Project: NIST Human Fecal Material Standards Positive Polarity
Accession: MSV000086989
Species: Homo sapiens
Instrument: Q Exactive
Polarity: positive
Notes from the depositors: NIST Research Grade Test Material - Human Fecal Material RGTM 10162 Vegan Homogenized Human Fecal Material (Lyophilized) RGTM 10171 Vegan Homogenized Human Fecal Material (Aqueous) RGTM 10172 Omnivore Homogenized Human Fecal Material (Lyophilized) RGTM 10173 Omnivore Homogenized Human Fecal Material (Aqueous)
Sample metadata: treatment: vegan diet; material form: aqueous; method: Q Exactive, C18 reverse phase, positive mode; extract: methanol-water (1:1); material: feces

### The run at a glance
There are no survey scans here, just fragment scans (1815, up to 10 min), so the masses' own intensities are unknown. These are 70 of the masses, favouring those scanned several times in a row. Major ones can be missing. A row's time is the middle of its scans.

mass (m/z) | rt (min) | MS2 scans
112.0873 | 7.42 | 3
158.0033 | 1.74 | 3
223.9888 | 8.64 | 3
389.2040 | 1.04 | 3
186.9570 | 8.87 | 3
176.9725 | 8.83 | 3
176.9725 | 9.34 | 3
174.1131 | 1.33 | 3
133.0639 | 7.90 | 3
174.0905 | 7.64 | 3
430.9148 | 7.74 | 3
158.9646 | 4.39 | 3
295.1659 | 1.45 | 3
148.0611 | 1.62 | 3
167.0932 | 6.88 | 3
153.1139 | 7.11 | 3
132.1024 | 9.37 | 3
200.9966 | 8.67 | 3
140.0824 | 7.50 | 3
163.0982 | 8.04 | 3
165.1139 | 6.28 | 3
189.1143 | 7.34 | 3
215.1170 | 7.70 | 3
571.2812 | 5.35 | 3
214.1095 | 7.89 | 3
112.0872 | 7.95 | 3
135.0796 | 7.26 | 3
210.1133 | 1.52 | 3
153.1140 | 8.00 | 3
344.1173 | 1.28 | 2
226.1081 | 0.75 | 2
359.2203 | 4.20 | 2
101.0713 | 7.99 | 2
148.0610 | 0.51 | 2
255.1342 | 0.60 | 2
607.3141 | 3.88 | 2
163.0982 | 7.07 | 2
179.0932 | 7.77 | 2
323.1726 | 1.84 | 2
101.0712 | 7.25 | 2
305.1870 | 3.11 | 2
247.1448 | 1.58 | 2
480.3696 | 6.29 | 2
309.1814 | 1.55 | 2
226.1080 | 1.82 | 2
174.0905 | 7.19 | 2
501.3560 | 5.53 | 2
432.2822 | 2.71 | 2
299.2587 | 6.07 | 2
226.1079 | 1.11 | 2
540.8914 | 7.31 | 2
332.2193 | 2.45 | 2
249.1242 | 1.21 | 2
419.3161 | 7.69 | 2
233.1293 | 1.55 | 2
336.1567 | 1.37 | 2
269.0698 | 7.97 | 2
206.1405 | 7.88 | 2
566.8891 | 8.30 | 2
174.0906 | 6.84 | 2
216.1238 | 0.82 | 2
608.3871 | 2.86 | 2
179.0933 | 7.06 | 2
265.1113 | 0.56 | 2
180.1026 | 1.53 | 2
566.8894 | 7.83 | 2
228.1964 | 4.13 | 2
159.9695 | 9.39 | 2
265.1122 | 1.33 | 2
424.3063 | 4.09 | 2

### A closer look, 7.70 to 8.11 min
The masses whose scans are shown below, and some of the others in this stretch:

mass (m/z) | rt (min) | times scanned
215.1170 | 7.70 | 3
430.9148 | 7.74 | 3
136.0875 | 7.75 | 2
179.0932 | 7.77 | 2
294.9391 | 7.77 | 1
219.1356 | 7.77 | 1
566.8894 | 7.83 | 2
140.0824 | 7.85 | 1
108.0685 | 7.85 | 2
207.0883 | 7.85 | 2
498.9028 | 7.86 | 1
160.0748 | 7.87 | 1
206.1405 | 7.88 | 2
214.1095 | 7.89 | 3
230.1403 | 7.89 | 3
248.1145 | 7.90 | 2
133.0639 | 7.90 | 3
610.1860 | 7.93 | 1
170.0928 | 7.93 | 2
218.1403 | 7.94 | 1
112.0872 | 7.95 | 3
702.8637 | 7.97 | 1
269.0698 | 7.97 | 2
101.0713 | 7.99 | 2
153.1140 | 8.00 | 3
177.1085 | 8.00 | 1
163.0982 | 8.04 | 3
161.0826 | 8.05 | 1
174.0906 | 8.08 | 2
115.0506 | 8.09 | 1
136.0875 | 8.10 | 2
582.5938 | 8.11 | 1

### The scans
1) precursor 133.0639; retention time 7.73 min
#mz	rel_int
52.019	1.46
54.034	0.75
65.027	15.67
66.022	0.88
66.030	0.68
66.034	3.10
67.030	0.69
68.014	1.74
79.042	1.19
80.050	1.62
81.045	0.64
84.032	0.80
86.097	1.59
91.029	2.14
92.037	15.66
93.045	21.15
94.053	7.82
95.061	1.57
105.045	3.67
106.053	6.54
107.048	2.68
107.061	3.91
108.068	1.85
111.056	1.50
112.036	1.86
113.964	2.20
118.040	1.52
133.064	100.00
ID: Losses from the precursor: HCN to 106.053. Small ions: 118.040 C6H4N3+, 105.045 C6H5N2+, 93.045 C5H5N2+, 91.029 C5H3N2+, 86.097 C5H12N+, 66.034 C4H4N+. No formula scored well. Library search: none.

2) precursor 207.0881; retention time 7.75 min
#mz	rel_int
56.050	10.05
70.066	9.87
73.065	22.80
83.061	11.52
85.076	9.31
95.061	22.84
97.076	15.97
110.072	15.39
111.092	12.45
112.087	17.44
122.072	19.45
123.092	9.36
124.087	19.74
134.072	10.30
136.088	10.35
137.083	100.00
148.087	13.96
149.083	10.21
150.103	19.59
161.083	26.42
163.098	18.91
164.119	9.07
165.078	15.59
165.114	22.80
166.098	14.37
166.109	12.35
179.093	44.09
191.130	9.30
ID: Ion C9H11N4O2+, likely [M+H]+ of C9H10N4O2; structure open.
Assigned peaks:
- 179.093: C8H11N4O+ (loss of CO)
- 165.078: C7H9N4O+ (loss of C2H2O)
- 163.098: C8H11N4+ (loss of CO2)
- 161.083: C8H9N4+ (loss of CH2O2)
- 149.083: C7H9N4+ (loss of C2H2O2)
- 148.087: C8H10N3+ (loss of CHNO2)
- 137.083: C6H9N4+ (loss of C3H2O2)
- 136.088: C7H10N3+ (loss of C2HNO2)
- 134.072: C7H8N3+ (loss of C2H3NO2)
- 124.087: C6H10N3+ (loss of C3HNO2)
- 123.092: C7H11N2+ (loss of C2N2O2)
- 122.072: C6H8N3+ (loss of C3H3NO2)
- 111.092: C6H11N2+ (loss of C3N2O2)
- 110.072: C5H8N3+ (loss of C4H3NO2)
- 97.076: C5H9N2+
- 95.061: C5H7N2+
- 83.061: C4H7N2+
- 70.066: C4H8N+
- 56.050: C3H6N+
Candidates for C9H10N4O2 [M+H]+, with the chance of each:
- O=C1CNC(=O)c2c(nc3n2CCC3)N1 (0.04)
- 1-(4,6-dimethylpyrimidin-2-yl)pyrazolidine-3,5-dione, Cc1cc(C)nc(N2NC(=O)CC2=O)n1 (0.04)
- O=C1CC(=O)N(c2n[nH]c(C3CC3)n2)C1 (0.03)
- other (0.89)

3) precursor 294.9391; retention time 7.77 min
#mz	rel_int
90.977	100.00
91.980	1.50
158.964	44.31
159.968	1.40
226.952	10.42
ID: Reads as salt cluster ion.

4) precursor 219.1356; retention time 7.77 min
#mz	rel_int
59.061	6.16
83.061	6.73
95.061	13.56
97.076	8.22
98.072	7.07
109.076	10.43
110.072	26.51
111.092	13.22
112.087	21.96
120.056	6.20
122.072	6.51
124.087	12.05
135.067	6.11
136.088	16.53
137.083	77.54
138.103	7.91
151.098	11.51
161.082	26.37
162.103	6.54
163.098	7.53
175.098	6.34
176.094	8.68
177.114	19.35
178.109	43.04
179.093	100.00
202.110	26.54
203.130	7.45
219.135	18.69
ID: Ion formula C10H15N6+; adduct and structure open.
Assigned peaks:
- 219.135: C10H15N6+ (precursor)
- 202.110: C10H12N5+ (loss of NH3)
- 178.109: C8H12N5+ (loss of C2H3N)
- 176.094: C8H10N5+ (loss of C2H5N)
- 175.098: C9H11N4+ (loss of CH4N2)
- 163.098: C8H11N4+ (loss of C2H4N2)
- 162.103: C9H12N3+ (loss of CH3N3)
- 161.082: C8H9N4+ (loss of C2H6N2)
- 151.098: C7H11N4+ (loss of C3H4N2)
- 138.103: C7H12N3+ (loss of C3H3N3)
- 137.083: C6H9N4+ (loss of C4H6N2)
- 136.088: C7H10N3+ (loss of C3H5N3)
- 135.067: C6H7N4+ (loss of C4H8N2)
- 124.087: C6H10N3+ (loss of C4H5N3)
- 122.072: C6H8N3+ (loss of C4H7N3)
- 120.056: C6H6N3+ (loss of C4H9N3)
- 112.087: C5H10N3+
- 111.092: C6H11N2+
- 110.072: C5H8N3+
- 109.076: C6H9N2+
- 98.072: C4H8N3+
- 97.076: C5H9N2+
- 95.061: C5H7N2+
- 83.061: C4H7N2+
- 59.061: C2H7N2+

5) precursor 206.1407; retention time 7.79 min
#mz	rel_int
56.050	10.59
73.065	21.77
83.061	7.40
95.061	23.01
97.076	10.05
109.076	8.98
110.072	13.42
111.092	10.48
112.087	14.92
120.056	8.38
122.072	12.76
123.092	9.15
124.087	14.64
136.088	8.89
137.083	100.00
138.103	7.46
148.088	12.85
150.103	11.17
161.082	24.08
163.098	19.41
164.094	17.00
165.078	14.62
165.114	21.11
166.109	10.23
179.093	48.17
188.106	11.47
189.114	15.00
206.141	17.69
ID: Best ion formula, uncertain: C10H16N5+.
Assigned peaks:
- 206.141: C10H16N5+ (precursor)
- 189.114: C10H13N4+ (loss of NH3)
- 188.106: C10H12N4+•
- 166.109: C7H12N5+ (loss of C3H4)
- 165.114: C8H13N4+ (loss of C2H3N)
- 164.094: C7H10N5+ (loss of C3H6)
- 163.098: C8H11N4+ (loss of C2H5N)
- 161.082: C8H9N4+ (loss of C2H7N)
- 150.103: C8H12N3+ (loss of C2H4N2)
- 148.088: C8H10N3+ (loss of C2H6N2)
- 138.103: C7H12N3+ (loss of C3H4N2)
- 137.083: C6H9N4+ (loss of C4H7N)
- 136.088: C7H10N3+ (loss of C3H6N2)
- 124.087: C6H10N3+ (loss of C4H6N2)
- 123.092: C7H11N2+ (loss of C3H5N3)
- 122.072: C6H8N3+ (loss of C4H8N2)
- 120.056: C6H6N3+ (loss of C4H10N2)
- 112.087: C5H10N3+ (loss of C5H6N2)
- 111.092: C6H11N2+ (loss of C4H5N3)
- 110.072: C5H8N3+ (loss of C5H8N2)
- 109.076: C6H9N2+ (loss of C4H7N3)
- 97.076: C5H9N2+
- 95.061: C5H7N2+
- 83.061: C4H7N2+
- 56.050: C3H6N+

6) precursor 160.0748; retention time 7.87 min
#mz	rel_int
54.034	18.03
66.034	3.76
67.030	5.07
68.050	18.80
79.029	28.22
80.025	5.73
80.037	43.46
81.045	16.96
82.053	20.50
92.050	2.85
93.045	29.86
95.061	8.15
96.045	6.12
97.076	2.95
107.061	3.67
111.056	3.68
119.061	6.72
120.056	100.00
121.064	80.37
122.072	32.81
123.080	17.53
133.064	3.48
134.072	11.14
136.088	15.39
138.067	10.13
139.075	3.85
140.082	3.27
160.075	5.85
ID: Small ions: 120.056 C6H6N3+, 119.061 C7H7N2+, 96.045 C5H6NO+, 93.045 C5H5N2+, 68.050 C4H6N+, 54.034 C3H4N+. No formula scored well. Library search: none.

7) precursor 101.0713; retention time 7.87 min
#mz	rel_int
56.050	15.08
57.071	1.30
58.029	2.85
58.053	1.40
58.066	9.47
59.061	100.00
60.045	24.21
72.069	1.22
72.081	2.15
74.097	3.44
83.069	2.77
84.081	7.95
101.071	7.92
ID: Ion C4H9N2O+, likely [M+H]+ of C4H8N2O; structure open.
Assigned peaks:
- 101.071: C4H9N2O+ (precursor)
- 60.045: C2H6NO+ (loss of C2H3N)
- 59.061: C2H7N2+ (loss of C2H2O)
- 58.066: C3H8N+ (loss of HNCO)
- 56.050: C3H6N+ (loss of CH3NO)

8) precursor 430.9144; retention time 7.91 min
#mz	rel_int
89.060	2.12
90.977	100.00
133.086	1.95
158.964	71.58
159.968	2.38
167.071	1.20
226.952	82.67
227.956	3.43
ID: Reads as salt cluster ion.

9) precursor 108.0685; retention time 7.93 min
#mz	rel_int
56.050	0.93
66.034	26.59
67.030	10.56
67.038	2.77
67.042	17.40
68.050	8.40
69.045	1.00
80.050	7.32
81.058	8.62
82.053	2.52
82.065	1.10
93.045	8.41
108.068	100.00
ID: Losses from the precursor: HCN to 81.058. Small ions: 93.045 C5H5N2+, 80.050 C5H6N+, 68.050 C4H6N+, 67.030 C3H3N2+, 66.034 C4H4N+. No formula scored well. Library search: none.

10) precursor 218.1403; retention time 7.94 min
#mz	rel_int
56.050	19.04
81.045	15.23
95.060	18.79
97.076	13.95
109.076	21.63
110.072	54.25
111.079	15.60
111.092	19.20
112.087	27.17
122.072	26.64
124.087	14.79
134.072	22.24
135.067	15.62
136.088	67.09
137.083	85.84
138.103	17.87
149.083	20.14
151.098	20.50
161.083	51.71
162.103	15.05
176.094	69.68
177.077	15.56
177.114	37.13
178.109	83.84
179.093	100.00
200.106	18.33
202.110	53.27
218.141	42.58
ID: Best ion formula, uncertain: C11H16N5+. This spectrum alone may not be enough to confirm it.
Assigned peaks:
- 218.141: C11H16N5+ (precursor)
- 202.110: C10H12N5+ (loss of CH4)
- 200.106: C11H12N4+•
- 178.109: C8H12N5+ (loss of C3H4)
- 176.094: C8H10N5+ (loss of C3H6)
- 162.103: C9H12N3+ (loss of C2H4N2)
- 161.083: C8H9N4+ (loss of C3H7N)
- 151.098: C7H11N4+ (loss of C4H5N)
- 149.083: C7H9N4+ (loss of C4H7N)
- 138.103: C7H12N3+ (loss of C4H4N2)
- 137.083: C6H9N4+ (loss of C5H7N)
- 136.088: C7H10N3+ (loss of C4H6N2)
- 135.067: C6H7N4+ (loss of C5H9N)
- 134.072: C7H8N3+ (loss of C4H8N2)
- 124.087: C6H10N3+ (loss of C5H6N2)
- 122.072: C6H8N3+ (loss of C5H8N2)
- 112.087: C5H10N3+
- 111.092: C6H11N2+
- 110.072: C5H8N3+
- 109.076: C6H9N2+
- 97.076: C5H9N2+
- 95.060: C5H7N2+
- 81.045: C4H5N2+
- 56.050: C3H6N+

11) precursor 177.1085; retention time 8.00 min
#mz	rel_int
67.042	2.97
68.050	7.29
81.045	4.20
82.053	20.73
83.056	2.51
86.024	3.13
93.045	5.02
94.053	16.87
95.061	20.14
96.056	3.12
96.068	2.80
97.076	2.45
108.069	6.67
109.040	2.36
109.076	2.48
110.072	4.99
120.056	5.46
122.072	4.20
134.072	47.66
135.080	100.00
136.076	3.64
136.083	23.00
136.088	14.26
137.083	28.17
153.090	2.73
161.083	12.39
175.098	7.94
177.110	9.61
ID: No formula scored well. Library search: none.

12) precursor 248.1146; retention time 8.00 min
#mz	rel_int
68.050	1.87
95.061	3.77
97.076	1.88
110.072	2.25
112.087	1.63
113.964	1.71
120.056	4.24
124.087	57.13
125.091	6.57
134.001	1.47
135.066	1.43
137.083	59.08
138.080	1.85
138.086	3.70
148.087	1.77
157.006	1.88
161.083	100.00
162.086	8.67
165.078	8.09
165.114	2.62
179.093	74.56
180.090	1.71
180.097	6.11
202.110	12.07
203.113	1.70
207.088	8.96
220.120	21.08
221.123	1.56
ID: Best ion formula, uncertain: C11H14N5O2+.
Assigned peaks:
- 220.120: C10H14N5O+ (loss of CO)
- 207.088: C9H11N4O2+ (loss of C2H3N)
- 202.110: C10H12N5+ (loss of CH2O2)
- 179.093: C8H11N4O+ (loss of C3H3NO)
- 165.078: C7H9N4O+ (loss of C4H5NO)
- 161.083: C8H9N4+ (loss of C3H5NO2)
- 137.083: C6H9N4+
- 124.087: C6H10N3+
- 120.056: C6H6N3+

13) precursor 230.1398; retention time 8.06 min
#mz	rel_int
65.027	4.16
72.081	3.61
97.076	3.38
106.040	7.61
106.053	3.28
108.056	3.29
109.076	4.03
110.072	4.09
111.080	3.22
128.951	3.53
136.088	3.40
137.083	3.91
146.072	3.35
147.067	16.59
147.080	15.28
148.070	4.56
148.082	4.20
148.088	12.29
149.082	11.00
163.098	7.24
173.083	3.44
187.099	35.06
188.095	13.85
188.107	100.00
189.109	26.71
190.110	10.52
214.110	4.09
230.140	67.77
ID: Best ion formula, uncertain: C12H16N5+. A better scan would help confirm this.
Assigned peaks:
- 230.140: C12H16N5+ (precursor)
- 214.110: C11H12N5+ (loss of CH4)
- 188.107: C10H12N4+•
- 188.095: C9H10N5+ (loss of C3H6)
- 187.099: C10H11N4+ (loss of C2H5N)
- 163.098: C8H11N4+ (loss of C4H5N)
- 149.082: C7H9N4+ (loss of C5H7N)
- 148.088: C8H10N3+ (loss of C4H6N2)
- 147.080: C8H9N3+•
- 147.067: C7H7N4+ (loss of C5H9N)
- 110.072: C5H8N3+
- 109.076: C6H9N2+
- 106.040: C5H4N3+

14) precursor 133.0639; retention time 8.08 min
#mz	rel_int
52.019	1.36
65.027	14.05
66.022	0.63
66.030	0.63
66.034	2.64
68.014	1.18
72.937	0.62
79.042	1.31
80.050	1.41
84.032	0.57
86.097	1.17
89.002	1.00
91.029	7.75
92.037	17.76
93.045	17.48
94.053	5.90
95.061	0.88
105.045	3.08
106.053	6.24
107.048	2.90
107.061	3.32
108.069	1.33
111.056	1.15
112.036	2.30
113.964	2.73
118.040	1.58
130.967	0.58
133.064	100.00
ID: Losses from the precursor: HCN to 106.053. Small ions: 118.040 C6H4N3+, 105.045 C6H5N2+, 93.045 C5H5N2+, 91.029 C5H3N2+, 86.097 C5H12N+, 66.034 C4H4N+. No formula scored well. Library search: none.

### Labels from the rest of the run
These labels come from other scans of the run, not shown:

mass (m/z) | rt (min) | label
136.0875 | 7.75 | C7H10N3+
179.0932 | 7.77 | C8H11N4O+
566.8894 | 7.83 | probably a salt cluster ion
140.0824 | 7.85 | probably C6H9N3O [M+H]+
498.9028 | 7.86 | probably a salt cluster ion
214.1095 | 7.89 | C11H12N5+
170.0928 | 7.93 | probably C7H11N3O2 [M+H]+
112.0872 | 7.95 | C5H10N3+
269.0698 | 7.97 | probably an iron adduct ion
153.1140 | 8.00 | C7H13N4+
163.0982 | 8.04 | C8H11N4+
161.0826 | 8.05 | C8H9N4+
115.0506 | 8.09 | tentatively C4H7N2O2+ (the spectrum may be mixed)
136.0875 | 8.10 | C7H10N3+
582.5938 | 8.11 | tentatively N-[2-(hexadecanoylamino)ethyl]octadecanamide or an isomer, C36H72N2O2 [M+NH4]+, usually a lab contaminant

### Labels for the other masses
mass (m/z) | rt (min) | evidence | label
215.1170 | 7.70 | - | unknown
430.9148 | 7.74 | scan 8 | probably a salt cluster ion
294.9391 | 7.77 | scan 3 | probably a salt cluster ion
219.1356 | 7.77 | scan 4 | C10H15N6+
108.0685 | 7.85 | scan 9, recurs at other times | unknown (perhaps background, or a peak's tail)
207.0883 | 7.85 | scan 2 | probably C9H10N4O2 [M+H]+
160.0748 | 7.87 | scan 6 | unknown
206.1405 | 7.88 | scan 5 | tentatively C10H16N5+
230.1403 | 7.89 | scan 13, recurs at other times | tentatively C12H16N5+ (perhaps background, or a peak's tail)
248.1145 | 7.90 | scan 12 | tentatively C11H14N5O2+
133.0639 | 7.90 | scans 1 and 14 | unknown
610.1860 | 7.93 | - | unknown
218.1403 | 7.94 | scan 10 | tentatively C11H16N5+
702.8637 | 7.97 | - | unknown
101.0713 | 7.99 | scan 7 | probably C4H8N2O [M+H]+
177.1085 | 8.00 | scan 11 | unknown
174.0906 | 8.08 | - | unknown